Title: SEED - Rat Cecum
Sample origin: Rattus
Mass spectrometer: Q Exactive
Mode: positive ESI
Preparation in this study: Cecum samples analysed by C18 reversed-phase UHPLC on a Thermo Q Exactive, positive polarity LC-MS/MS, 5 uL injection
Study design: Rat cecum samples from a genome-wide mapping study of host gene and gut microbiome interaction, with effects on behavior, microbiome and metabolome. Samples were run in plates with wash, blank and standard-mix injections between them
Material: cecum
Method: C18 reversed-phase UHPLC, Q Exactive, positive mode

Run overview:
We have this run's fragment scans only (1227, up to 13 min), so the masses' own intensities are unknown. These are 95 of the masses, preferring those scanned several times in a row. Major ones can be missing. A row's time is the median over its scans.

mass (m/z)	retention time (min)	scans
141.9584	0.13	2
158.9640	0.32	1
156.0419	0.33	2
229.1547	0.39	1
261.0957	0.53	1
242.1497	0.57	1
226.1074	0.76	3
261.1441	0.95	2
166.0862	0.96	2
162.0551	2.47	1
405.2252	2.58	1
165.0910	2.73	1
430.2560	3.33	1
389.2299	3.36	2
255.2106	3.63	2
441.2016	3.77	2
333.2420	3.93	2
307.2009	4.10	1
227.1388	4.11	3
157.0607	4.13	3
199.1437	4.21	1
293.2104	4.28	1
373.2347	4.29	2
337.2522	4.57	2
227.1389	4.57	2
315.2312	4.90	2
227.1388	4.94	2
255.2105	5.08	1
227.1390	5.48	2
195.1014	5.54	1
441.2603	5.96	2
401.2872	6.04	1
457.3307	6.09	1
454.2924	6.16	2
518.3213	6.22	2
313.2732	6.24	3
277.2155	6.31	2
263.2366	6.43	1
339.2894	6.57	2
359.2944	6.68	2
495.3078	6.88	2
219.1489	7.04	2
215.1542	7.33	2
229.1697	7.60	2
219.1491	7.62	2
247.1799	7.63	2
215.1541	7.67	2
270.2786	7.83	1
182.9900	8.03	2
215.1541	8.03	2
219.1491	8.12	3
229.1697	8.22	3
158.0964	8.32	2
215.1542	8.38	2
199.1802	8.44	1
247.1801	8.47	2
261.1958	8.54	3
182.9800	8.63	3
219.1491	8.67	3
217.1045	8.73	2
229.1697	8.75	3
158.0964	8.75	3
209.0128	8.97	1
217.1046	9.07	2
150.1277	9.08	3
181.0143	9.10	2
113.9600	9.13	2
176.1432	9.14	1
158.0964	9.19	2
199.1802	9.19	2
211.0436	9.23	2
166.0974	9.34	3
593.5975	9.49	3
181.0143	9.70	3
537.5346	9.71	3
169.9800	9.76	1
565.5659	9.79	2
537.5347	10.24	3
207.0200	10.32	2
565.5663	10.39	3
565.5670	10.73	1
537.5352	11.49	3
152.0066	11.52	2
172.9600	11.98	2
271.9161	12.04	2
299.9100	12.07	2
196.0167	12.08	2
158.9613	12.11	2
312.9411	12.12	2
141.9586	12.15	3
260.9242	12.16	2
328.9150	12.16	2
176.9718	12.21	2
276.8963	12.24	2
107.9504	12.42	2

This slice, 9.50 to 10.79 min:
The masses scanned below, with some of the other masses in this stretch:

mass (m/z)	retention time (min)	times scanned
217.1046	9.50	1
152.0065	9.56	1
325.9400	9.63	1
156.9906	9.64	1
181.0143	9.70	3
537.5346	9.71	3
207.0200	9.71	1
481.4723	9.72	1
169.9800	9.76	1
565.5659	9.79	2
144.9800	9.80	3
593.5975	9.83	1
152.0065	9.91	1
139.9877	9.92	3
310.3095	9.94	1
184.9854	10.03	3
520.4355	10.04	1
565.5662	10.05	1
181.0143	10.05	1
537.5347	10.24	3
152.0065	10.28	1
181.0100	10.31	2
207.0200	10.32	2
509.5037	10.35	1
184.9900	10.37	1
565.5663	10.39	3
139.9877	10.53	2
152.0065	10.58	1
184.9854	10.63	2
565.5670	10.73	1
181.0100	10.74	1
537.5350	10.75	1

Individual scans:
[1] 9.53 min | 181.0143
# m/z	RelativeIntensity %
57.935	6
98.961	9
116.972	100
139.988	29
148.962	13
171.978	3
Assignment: Reads as inorganic or metal-containing ion.

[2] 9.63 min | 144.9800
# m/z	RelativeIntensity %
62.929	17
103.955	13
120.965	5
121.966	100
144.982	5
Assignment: Reads as inorganic or metal-containing ion. A better scan would help confirm this.

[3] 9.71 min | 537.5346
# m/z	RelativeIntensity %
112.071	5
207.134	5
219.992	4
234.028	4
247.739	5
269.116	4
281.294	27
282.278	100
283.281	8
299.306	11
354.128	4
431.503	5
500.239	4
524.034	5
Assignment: C34H69N2O2+; most likely C34H68N2O2 as [M+H]+. No structure assigned. Class: Fatty Acyls. A better scan would help confirm this.
Peak formulas, by exact mass:
281.294 = C18H37N2+
282.278 = C18H36NO+
299.306 = C18H39N2O+
Chance of each structure for C34H68N2O2 [M+H]+:
N-[2-(hexadecanoylamino)ethyl]hexadecanamide, CCCCCCCCCCCCCCCC(=O)NCCNC(=O)CCCCCCCCCCCCCCC, p=0.46
2-hexyl-N-[2-(2-hexyldecanoylamino)ethyl]decanamide, CCCCCCCCC(CCCCCC)C(=O)NCCNC(=O)C(CCCCCC)CCCCCCCC, p=0.14
something else, p=0.40

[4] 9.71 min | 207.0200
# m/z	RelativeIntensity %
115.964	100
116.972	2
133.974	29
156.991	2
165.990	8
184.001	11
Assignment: Reads as inorganic or metal-containing ion. A better scan would help confirm this.

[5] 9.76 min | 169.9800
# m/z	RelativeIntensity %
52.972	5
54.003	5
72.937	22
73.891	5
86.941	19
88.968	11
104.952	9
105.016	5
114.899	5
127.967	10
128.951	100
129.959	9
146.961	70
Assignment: Reads as inorganic or metal-containing ion.

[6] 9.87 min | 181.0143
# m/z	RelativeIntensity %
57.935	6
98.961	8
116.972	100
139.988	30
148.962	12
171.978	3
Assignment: Reads as inorganic or metal-containing ion.

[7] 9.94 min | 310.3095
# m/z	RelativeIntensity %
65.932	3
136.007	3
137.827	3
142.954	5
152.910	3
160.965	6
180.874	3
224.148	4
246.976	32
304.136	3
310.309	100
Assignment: Best ion formula, uncertain: C20H40NO+. May be an in-source fragment.

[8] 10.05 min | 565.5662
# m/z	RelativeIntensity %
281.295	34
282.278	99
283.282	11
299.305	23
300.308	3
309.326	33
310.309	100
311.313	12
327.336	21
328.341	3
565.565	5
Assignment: Likely N-[2-(hexadecanoylamino)ethyl]octadecanamide, CCCCCCCCCCCCCCCCCC(=O)NCCNC(=O)CCCCCCCCCCCCCCC or a close isomer (C36H72N2O2, [M+H]+). Class: Fatty Acyls.
Peak formulas, by exact mass:
281.295 = C18H37N2+
282.278 = C18H36NO+
299.305 = C18H39N2O+
309.326 = C20H41N2+
310.309 = C20H40NO+
327.336 = C20H43N2O+
565.565 = C36H73N2O2+ precursor

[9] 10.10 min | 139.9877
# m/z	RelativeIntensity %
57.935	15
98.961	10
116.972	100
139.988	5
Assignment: Reads as inorganic or metal-containing ion.

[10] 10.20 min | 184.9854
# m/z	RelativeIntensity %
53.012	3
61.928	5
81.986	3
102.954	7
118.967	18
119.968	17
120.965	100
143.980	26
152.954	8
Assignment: Reads as inorganic or metal-containing ion.

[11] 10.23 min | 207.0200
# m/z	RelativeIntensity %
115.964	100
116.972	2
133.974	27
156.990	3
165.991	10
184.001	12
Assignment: Reads as inorganic or metal-containing ion. A better scan would help confirm this.

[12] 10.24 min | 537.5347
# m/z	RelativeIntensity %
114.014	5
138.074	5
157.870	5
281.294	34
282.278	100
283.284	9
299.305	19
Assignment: [M+H]+ of C34H68N2O2; a weak lead is N-[2-(hexadecanoylamino)ethyl]hexadecanamide, CCCCCCCCCCCCCCCC(=O)NCCNC(=O)CCCCCCCCCCCCCCC or something close to it. Class: Fatty Acyls.
Peak formulas, by exact mass:
281.294 = C18H37N2+
282.278 = C18H36NO+
299.305 = C18H39N2O+

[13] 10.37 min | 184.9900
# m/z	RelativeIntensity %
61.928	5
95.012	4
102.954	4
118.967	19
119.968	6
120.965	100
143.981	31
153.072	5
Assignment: Reads as inorganic or metal-containing ion.

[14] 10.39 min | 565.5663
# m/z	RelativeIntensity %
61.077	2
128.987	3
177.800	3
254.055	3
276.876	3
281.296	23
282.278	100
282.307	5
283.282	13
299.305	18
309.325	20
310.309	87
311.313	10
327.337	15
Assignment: Likely N-[2-(hexadecanoylamino)ethyl]octadecanamide, CCCCCCCCCCCCCCCCCC(=O)NCCNC(=O)CCCCCCCCCCCCCCC or a close isomer (C36H72N2O2, [M+H]+). Class: Fatty Acyls.
Peak formulas, by exact mass:
281.296 = C18H37N2+
282.278 = C18H36NO+
299.305 = C18H39N2O+
310.309 = C20H40NO+
327.337 = C20H43N2O+

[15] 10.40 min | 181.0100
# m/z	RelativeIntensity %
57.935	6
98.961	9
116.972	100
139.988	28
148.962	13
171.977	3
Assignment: Reads as inorganic or metal-containing ion.

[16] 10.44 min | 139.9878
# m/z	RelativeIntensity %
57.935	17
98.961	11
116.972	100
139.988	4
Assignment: Reads as inorganic or metal-containing ion.

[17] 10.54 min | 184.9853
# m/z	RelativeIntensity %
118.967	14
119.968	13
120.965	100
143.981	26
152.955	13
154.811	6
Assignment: Reads as inorganic or metal-containing ion.

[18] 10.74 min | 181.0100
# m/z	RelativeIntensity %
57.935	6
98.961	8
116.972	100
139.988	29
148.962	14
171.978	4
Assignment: Reads as inorganic or metal-containing ion.

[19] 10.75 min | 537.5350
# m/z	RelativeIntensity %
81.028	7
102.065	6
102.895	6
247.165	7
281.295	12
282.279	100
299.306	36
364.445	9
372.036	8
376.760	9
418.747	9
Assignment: [M+H]+ of C34H68N2O2; a weak lead is N-[2-(hexadecanoylamino)ethyl]hexadecanamide, CCCCCCCCCCCCCCCC(=O)NCCNC(=O)CCCCCCCCCCCCCCC or something close to it. Class: Fatty Acyls.
Peak formulas, by exact mass:
281.295 = C18H37N2+
282.279 = C18H36NO+
299.306 = C18H39N2O+

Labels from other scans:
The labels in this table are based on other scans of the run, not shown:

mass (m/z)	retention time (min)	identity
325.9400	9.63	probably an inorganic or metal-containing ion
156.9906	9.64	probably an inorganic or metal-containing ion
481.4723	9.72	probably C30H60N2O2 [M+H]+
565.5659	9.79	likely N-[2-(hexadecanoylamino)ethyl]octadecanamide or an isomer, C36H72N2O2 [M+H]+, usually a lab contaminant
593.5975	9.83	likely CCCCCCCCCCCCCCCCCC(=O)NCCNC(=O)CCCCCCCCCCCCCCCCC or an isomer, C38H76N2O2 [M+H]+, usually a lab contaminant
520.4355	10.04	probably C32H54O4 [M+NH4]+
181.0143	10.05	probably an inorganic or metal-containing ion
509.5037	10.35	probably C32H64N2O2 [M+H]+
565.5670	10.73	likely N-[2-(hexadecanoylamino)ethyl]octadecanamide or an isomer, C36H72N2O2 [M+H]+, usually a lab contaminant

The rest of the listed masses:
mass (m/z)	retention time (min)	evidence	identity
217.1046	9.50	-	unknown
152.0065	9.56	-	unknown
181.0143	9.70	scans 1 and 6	probably an inorganic or metal-containing ion
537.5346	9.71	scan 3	probably C34H68N2O2 [M+H]+
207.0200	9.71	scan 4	probably an inorganic or metal-containing ion
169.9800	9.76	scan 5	probably an inorganic or metal-containing ion
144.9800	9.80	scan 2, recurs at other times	probably an inorganic or metal-containing ion (perhaps background, or a peak's tail)
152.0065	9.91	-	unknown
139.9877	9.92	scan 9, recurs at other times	probably an inorganic or metal-containing ion (perhaps background, or a peak's tail)
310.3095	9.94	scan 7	tentatively C20H40NO+
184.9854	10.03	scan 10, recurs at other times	probably an inorganic or metal-containing ion (perhaps background, or a peak's tail)
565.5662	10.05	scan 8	likely N-[2-(hexadecanoylamino)ethyl]octadecanamide or an isomer, C36H72N2O2 [M+H]+, usually a lab contaminant
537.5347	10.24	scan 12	tentatively N-[2-(hexadecanoylamino)ethyl]hexadecanamide or an isomer, C34H68N2O2 [M+H]+, usually a lab contaminant
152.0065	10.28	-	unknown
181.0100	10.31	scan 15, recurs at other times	probably an inorganic or metal-containing ion (perhaps background, or a peak's tail)
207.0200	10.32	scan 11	probably an inorganic or metal-containing ion
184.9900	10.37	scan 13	probably an inorganic or metal-containing ion
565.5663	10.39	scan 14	likely N-[2-(hexadecanoylamino)ethyl]octadecanamide or an isomer, C36H72N2O2 [M+H]+, usually a lab contaminant
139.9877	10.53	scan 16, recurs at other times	probably an inorganic or metal-containing ion (perhaps background, or a peak's tail)
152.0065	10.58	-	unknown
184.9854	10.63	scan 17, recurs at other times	probably an inorganic or metal-containing ion (perhaps background, or a peak's tail)
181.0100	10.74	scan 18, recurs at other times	probably an inorganic or metal-containing ion (perhaps background, or a peak's tail)
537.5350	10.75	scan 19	tentatively N-[2-(hexadecanoylamino)ethyl]hexadecanamide or an isomer, C34H68N2O2 [M+H]+, usually a lab contaminant